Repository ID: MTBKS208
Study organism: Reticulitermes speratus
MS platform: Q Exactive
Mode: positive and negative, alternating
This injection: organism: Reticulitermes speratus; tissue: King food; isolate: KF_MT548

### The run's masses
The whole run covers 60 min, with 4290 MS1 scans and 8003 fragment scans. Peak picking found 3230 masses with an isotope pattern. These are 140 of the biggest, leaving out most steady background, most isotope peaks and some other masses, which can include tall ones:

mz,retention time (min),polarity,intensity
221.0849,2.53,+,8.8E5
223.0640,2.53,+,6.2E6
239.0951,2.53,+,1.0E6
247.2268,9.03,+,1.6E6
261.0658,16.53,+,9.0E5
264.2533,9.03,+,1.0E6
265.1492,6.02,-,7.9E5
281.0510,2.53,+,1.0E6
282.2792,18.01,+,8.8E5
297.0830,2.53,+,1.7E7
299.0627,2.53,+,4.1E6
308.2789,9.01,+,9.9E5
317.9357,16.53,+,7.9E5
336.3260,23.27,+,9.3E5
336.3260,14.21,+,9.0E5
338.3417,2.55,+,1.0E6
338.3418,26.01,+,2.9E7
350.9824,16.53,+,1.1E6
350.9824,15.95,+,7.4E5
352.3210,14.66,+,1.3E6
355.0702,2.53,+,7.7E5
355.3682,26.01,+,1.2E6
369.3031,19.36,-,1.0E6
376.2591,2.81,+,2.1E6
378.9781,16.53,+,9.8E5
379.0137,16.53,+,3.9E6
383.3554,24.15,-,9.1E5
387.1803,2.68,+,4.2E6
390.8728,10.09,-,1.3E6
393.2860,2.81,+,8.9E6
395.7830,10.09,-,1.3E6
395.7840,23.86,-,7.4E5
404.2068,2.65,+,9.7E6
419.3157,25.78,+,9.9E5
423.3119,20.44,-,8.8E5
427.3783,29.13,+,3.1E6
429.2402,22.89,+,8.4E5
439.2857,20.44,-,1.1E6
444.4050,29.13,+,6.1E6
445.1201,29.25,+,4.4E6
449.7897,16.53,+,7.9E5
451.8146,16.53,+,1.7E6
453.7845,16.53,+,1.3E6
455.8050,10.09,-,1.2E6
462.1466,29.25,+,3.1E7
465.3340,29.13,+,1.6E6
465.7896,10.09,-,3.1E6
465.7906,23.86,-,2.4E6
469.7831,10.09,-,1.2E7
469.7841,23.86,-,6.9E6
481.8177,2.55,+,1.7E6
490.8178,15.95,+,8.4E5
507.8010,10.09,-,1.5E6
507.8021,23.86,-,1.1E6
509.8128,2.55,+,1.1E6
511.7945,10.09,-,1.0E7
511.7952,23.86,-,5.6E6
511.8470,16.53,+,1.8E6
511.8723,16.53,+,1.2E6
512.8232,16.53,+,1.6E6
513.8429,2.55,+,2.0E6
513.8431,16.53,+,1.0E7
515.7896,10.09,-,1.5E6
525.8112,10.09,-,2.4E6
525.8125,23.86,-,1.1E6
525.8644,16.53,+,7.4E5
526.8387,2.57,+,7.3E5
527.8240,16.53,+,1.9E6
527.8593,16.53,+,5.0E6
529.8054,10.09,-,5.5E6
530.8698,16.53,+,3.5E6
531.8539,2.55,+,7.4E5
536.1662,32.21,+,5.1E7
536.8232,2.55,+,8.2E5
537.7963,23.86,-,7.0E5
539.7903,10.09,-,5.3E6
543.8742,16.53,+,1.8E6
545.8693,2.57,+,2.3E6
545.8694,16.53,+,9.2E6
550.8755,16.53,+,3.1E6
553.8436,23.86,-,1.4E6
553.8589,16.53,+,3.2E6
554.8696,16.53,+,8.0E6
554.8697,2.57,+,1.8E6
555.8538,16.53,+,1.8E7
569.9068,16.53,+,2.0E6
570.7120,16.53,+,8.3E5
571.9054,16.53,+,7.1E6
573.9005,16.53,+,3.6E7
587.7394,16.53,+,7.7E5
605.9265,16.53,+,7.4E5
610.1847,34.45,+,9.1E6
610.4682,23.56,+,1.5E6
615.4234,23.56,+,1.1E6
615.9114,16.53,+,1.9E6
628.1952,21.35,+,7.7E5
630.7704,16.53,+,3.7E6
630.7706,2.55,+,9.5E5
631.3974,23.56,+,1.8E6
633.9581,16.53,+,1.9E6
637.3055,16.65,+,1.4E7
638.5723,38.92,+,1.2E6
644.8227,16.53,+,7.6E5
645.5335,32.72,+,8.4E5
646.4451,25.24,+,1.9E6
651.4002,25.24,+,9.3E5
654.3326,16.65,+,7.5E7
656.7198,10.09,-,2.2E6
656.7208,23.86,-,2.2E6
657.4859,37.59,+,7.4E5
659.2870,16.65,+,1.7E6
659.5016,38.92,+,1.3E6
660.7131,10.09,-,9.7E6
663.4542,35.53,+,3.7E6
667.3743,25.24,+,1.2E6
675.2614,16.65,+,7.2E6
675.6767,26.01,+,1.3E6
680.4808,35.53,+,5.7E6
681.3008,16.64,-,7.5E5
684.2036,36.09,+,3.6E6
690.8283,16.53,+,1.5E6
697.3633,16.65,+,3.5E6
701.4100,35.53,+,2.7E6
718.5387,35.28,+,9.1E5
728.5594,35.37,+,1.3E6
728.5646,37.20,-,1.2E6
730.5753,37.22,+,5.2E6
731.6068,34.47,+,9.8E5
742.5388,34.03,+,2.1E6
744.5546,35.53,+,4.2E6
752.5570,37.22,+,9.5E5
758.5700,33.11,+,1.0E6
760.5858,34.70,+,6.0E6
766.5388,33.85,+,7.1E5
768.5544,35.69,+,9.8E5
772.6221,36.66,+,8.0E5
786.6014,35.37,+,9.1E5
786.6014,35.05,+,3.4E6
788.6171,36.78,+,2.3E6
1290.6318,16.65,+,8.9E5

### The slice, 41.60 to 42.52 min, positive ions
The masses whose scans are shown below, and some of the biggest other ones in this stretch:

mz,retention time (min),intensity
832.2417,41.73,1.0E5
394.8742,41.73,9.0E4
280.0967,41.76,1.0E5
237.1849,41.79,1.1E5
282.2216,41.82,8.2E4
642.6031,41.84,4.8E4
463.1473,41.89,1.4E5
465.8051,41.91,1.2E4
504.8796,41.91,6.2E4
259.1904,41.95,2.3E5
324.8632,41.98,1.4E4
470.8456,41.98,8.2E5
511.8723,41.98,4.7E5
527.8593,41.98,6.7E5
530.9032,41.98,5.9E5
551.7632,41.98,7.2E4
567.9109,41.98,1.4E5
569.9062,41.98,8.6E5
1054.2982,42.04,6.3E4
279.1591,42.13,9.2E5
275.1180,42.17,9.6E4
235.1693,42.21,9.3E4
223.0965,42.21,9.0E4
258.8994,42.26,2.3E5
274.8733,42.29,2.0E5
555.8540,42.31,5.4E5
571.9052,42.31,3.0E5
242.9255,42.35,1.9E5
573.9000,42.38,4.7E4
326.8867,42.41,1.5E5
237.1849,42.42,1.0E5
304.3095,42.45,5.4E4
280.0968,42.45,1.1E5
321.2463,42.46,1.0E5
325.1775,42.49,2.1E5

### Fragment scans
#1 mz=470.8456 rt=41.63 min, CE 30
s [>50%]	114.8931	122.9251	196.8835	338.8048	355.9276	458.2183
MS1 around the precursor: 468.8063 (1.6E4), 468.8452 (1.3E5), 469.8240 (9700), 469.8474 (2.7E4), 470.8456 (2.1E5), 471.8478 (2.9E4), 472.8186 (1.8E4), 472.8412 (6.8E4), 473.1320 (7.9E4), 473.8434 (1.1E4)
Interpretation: Likely inorganic or metal-containing ion. Estimated probability 0.65.

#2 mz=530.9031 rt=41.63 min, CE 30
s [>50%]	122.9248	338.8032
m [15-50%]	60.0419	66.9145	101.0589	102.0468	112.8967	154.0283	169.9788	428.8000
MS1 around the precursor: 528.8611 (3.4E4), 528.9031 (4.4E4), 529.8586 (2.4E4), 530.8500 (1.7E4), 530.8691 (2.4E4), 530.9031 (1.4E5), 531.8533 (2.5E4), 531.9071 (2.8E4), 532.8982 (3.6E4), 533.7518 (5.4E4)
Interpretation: Likely inorganic or metal-containing ion. Estimated probability 0.65.

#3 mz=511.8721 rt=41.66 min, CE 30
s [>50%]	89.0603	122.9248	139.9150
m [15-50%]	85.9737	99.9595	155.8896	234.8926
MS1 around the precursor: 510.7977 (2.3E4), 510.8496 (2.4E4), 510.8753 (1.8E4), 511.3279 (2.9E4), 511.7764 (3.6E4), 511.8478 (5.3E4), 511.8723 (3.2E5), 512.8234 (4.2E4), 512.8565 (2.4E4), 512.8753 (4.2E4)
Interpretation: Likely inorganic or metal-containing ion. Estimated probability 0.65.

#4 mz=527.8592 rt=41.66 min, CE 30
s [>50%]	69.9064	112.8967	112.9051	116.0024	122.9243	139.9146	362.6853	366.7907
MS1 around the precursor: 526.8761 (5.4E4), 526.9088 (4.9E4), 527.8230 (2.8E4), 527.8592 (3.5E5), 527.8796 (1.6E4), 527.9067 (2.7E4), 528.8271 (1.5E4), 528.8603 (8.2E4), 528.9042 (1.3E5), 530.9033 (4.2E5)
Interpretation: Likely inorganic or metal-containing ion. Estimated probability 0.65.

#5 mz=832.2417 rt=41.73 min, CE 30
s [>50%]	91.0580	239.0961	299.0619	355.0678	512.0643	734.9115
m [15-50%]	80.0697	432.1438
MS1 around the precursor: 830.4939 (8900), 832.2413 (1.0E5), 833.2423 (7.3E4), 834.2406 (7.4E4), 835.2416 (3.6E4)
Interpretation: Likely siloxane background ion. This scan alone may not settle the call. Estimated probability 0.93.

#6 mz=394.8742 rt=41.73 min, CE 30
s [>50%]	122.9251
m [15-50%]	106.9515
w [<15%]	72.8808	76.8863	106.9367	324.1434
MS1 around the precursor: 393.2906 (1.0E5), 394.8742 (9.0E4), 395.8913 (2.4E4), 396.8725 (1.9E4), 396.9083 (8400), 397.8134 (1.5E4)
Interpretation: Likely inorganic or metal-containing ion. Estimated probability 0.65.

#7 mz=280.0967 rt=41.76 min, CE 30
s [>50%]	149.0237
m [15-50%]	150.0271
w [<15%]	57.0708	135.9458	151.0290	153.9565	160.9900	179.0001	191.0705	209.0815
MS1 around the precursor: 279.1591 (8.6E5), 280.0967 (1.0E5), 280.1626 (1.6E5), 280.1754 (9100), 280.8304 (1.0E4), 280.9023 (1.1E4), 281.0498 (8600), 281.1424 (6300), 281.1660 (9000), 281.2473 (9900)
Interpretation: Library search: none. Tentative formulas, best first: C17H14NO3+, score 0.61. If right, neutral C17H13NO3, [M+H]+. The spectrum may be mixed.

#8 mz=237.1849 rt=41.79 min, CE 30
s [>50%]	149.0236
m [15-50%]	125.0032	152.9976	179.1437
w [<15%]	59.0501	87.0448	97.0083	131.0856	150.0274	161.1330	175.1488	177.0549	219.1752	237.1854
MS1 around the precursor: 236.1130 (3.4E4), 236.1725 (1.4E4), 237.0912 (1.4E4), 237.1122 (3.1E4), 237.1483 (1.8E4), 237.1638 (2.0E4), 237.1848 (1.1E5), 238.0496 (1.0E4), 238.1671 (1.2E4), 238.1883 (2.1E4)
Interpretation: Likely formula C15H24O2 ([M+H]+, ion C15H25O2+). Some main peaks are unassigned, so the spectrum may be mixed.

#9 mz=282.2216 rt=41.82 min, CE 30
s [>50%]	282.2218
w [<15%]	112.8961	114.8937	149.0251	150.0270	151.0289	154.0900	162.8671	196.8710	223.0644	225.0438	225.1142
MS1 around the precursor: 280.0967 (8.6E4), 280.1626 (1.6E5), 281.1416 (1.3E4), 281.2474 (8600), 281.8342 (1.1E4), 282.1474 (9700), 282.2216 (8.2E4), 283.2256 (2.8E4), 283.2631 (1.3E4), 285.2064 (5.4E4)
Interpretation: Likely siloxane background ion. Estimated probability 0.95.

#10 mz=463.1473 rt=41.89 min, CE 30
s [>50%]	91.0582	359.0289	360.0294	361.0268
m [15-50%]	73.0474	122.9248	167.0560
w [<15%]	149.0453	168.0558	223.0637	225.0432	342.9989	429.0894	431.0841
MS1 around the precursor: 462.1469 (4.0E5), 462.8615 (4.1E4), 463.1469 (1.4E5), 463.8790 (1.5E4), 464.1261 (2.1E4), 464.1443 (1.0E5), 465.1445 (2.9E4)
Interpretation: Likely siloxane background ion. Estimated probability 0.95.

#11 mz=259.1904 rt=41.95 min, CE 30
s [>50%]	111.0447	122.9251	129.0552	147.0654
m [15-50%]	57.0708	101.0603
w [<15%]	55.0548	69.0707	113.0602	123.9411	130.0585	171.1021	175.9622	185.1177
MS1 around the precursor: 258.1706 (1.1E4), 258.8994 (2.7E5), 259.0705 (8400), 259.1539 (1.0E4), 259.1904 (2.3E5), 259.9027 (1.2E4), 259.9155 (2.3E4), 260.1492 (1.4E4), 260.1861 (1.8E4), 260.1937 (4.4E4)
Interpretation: Ion formula C14H27O4+; adduct and structure open. Estimated probability 1.00. Class: Fatty Acyls. The spectrum may be mixed.
Peak formulas, by exact mass: 55.0548 C4H7+; 57.0708 C4H9+; 69.0707 C5H9+ (C9H18O4 lost); 101.0603 C5H9O2+ (C9H18O2 lost); 111.0447 C6H7O2+; 113.0602 C6H9O2+ (C8H18O2 lost); 129.0552 C6H9O3+ (C8H18O lost); 147.0654 C6H11O4+ (C8H16 lost); 171.1021 C9H15O3+ (C5H12O lost); 185.1177 C10H17O3+ (C4H10O lost)

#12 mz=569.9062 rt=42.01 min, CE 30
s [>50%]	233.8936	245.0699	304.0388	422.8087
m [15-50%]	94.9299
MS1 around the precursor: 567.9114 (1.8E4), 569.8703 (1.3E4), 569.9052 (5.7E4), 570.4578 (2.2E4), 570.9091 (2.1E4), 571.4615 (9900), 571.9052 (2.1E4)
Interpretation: Likely inorganic or metal-containing ion. Estimated probability 0.65.

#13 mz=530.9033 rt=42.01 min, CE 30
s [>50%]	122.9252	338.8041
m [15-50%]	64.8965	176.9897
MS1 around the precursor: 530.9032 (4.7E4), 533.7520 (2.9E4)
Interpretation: Likely inorganic or metal-containing ion. Estimated probability 0.65.

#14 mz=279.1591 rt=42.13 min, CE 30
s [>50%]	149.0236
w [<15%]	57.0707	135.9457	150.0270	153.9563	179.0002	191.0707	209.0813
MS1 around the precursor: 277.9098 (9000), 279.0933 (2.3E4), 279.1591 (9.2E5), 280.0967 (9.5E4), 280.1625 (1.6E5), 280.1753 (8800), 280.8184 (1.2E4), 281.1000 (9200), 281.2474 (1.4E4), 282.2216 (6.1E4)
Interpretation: Tentatively Dibutyl phthalate, CCCCOC(=O)c1ccccc1C(=O)OCCCC or a related isomer (C16H22O4, [M+H]+). Estimated probability 0.55. Class: Benzene and substituted derivatives.
Peak formulas, by exact mass: 57.0707 C4H9+; 149.0236 C8H5O3+ (C8H18O lost); 209.0813 C11H13O4+ (C5H10 lost)

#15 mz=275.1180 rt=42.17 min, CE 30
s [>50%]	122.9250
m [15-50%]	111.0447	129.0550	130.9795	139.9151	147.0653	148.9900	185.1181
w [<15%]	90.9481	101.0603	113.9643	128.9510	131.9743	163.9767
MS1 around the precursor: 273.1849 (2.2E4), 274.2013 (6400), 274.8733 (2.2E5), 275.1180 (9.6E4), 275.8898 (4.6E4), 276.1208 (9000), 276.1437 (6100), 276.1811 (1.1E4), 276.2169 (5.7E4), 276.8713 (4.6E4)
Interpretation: Reads as iron adduct ion (FeC12H24N2Na+). Estimated probability 0.88. The spectrum may be mixed.

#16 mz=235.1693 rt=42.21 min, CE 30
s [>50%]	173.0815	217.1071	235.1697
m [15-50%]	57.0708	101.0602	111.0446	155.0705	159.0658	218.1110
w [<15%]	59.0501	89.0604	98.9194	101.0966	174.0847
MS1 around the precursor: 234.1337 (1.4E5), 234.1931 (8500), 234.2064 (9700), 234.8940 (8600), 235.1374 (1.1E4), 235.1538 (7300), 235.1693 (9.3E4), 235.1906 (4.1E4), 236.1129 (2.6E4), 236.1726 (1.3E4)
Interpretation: Tentative composition C15H23O2+. The call may need more than this one scan. Some main peaks are unassigned, so the spectrum may be mixed.

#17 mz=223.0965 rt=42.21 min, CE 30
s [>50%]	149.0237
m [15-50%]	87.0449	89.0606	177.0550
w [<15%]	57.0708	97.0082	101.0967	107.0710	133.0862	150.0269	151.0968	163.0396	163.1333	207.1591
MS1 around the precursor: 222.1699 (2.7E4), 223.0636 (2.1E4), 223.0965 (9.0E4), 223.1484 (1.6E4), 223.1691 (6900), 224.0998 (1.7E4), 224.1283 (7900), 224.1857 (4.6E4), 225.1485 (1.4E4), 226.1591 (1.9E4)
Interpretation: Likely Diethyl phthalate, CCOC(=O)c1ccccc1C(=O)OCC (C12H14O4, [M+H]+). Estimated probability 0.85. Class: Benzene and substituted derivatives.
Ranked candidates for C12H14O4 [M+H]+: Diethyl phthalate, CCOC(=O)c1ccccc1C(=O)OCC, p=0.85; something else, p=0.15
Peak formulas, by exact mass: 57.0708 C4H9+ (C8H6O4 lost); 87.0449 C4H7O2+ (C8H8O2 lost); 89.0606 C4H9O2+ (C8H6O2 lost); 107.0710 C4H11O3+ (C8H4O lost); 149.0237 C8H5O3+ (C4H10O lost); 163.0396 C9H7O3+ (C3H8O lost); 177.0550 C10H9O3+ (C2H6O lost)

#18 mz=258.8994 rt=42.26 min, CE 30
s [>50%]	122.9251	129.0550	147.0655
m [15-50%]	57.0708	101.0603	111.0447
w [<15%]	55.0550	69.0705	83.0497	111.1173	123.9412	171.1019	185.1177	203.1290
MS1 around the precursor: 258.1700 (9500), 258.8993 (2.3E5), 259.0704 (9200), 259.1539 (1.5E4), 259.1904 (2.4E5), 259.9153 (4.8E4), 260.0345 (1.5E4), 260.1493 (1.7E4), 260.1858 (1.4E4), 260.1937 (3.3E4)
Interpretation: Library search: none. Formula: undetermined. The spectrum may be mixed.

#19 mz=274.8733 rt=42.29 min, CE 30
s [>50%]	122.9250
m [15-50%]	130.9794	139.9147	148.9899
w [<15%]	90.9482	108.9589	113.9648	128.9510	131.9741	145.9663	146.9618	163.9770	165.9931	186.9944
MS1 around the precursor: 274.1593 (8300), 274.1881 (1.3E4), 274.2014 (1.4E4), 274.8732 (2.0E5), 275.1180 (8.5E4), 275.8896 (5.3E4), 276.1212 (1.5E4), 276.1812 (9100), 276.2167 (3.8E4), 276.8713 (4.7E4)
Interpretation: Likely inorganic or metal-containing ion. Estimated probability 0.80.

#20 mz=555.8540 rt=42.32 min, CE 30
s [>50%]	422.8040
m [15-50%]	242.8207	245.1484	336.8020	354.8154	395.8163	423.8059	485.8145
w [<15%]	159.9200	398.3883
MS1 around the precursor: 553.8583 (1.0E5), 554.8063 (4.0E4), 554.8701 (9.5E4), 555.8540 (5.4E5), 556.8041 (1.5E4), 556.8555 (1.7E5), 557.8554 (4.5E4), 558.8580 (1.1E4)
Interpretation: Likely inorganic or metal-containing ion. Estimated probability 0.80.

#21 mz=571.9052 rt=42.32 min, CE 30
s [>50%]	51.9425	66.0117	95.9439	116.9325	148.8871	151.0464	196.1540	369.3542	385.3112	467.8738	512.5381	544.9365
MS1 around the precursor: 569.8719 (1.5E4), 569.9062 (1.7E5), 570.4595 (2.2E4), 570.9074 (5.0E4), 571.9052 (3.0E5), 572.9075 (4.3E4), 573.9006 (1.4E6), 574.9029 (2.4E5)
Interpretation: Likely inorganic or metal-containing ion. This scan alone may not settle the call. Estimated probability 0.78.

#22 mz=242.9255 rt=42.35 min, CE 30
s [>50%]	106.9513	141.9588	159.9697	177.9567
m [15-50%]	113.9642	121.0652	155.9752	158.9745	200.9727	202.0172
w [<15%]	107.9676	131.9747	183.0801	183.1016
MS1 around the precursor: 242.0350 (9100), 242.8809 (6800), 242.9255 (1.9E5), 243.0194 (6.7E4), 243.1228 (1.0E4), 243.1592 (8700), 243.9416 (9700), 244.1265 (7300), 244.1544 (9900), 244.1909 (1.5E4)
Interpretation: Likely inorganic or metal-containing ion. Estimated probability 0.80.

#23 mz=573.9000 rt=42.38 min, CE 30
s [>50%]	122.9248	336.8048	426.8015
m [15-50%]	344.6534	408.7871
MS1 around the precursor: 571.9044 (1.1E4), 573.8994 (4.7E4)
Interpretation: Likely inorganic or metal-containing ion. Estimated probability 0.80.

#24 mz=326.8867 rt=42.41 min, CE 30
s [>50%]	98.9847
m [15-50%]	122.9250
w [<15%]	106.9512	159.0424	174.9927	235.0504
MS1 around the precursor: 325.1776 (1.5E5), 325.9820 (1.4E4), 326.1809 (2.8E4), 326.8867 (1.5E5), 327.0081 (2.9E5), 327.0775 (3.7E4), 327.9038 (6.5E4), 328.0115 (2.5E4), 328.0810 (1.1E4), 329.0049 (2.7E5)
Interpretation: Likely inorganic or metal-containing ion. Estimated probability 0.80. The spectrum may be mixed.

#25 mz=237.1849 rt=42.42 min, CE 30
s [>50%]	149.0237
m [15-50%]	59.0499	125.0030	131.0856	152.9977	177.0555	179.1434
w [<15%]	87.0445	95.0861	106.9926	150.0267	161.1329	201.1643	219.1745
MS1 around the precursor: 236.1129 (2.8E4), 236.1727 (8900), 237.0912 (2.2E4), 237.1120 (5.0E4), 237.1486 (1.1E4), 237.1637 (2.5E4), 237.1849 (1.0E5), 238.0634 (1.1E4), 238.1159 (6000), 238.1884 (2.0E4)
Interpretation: Likely formula C15H24O2 ([M+H]+, ion C15H25O2+). Some main peaks are unassigned, so the spectrum may be mixed. The spectrum may be mixed.

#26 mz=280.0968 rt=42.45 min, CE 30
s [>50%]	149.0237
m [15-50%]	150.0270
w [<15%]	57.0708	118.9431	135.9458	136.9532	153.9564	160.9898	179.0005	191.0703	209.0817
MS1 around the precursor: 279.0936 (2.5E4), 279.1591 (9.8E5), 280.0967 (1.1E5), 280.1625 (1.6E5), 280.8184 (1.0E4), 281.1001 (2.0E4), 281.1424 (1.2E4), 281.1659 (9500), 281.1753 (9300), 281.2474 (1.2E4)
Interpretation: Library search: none. Tentative formulas, best first: C17H14NO3+, score 0.68. If right, neutral C17H13NO3, [M+H]+. The spectrum may be mixed.

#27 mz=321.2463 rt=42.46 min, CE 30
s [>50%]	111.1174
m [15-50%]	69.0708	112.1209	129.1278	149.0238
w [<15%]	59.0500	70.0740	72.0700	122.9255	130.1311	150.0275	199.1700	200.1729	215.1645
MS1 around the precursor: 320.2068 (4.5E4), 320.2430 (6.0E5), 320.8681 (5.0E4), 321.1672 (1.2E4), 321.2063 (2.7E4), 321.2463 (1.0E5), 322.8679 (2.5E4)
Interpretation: Likely formula C16H30O5 ([M+NH4]+, ion C16H34NO5+). What was isolated is the M+1 isotope of that ion. Estimated probability 0.89.

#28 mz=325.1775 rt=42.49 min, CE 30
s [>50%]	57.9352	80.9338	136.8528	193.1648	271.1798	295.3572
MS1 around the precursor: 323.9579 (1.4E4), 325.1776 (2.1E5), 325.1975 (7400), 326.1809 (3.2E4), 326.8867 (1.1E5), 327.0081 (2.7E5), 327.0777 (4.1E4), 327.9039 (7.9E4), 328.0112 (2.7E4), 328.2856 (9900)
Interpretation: Ion formula C16H30KO4+; adduct and structure open. This ion alone may not settle the call. Some main peaks are unassigned, so the spectrum may be mixed.

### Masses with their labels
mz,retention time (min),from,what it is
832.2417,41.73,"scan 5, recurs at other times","probably a siloxane background ion (perhaps background, or a peak's tail)"
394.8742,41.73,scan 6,probably an inorganic or metal-containing ion
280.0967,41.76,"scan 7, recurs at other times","no label (perhaps background, or a peak's tail)"
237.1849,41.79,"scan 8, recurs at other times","probably C15H24O2 [M+H]+ (the spectrum may be mixed) (perhaps background, or a peak's tail)"
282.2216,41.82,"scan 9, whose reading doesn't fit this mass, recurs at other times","no label (perhaps background, or a peak's tail)"
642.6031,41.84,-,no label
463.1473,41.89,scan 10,probably a siloxane background ion
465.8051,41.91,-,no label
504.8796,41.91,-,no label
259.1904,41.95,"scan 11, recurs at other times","C14H27O4+ (the spectrum may be mixed) (perhaps background, or a peak's tail)"
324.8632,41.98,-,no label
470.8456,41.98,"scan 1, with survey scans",probably an isotope peak of 468.8453
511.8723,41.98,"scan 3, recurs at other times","probably an inorganic or metal-containing ion (perhaps background, or a peak's tail)"
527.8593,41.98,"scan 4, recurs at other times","probably an inorganic or metal-containing ion (perhaps background, or a peak's tail)"
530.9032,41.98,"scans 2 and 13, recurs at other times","probably an inorganic or metal-containing ion (perhaps background, or a peak's tail)"
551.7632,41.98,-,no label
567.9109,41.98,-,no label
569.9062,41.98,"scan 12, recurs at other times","probably an inorganic or metal-containing ion (perhaps background, or a peak's tail)"
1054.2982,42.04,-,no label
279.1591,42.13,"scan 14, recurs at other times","tentatively Dibutyl phthalate or an isomer, C16H22O4 [M+H]+, usually a lab contaminant (perhaps background, or a peak's tail)"
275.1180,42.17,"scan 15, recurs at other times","probably an iron adduct ion (perhaps background, or a peak's tail)"
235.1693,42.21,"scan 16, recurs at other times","tentatively C15H23O2+ (the spectrum may be mixed) (perhaps background, or a peak's tail)"
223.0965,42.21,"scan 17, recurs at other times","likely Diethyl phthalate, C12H14O4 [M+H]+, usually a lab contaminant (perhaps background, or a peak's tail)"
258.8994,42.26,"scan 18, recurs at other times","no label (perhaps background, or a peak's tail)"
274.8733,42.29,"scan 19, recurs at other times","probably an inorganic or metal-containing ion (perhaps background, or a peak's tail)"
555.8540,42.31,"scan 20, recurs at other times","probably an inorganic or metal-containing ion (perhaps background, or a peak's tail)"
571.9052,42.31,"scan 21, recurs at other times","probably an inorganic or metal-containing ion (perhaps background, or a peak's tail)"
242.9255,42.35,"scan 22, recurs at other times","probably an inorganic or metal-containing ion (perhaps background, or a peak's tail)"
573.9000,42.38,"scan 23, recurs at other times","probably an inorganic or metal-containing ion (perhaps background, or a peak's tail)"
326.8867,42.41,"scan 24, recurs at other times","probably an inorganic or metal-containing ion (perhaps background, or a peak's tail)"
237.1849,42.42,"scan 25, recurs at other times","probably C15H24O2 [M+H]+ (the spectrum may be mixed) (perhaps background, or a peak's tail)"
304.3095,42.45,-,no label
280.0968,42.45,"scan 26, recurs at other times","no label (perhaps background, or a peak's tail)"
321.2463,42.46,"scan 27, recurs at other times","perhaps an isotope peak of C16H34NO5+ (perhaps background, or a peak's tail)"
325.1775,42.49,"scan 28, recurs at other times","probably C16H30KO4+ (the spectrum may be mixed) (perhaps background, or a peak's tail)"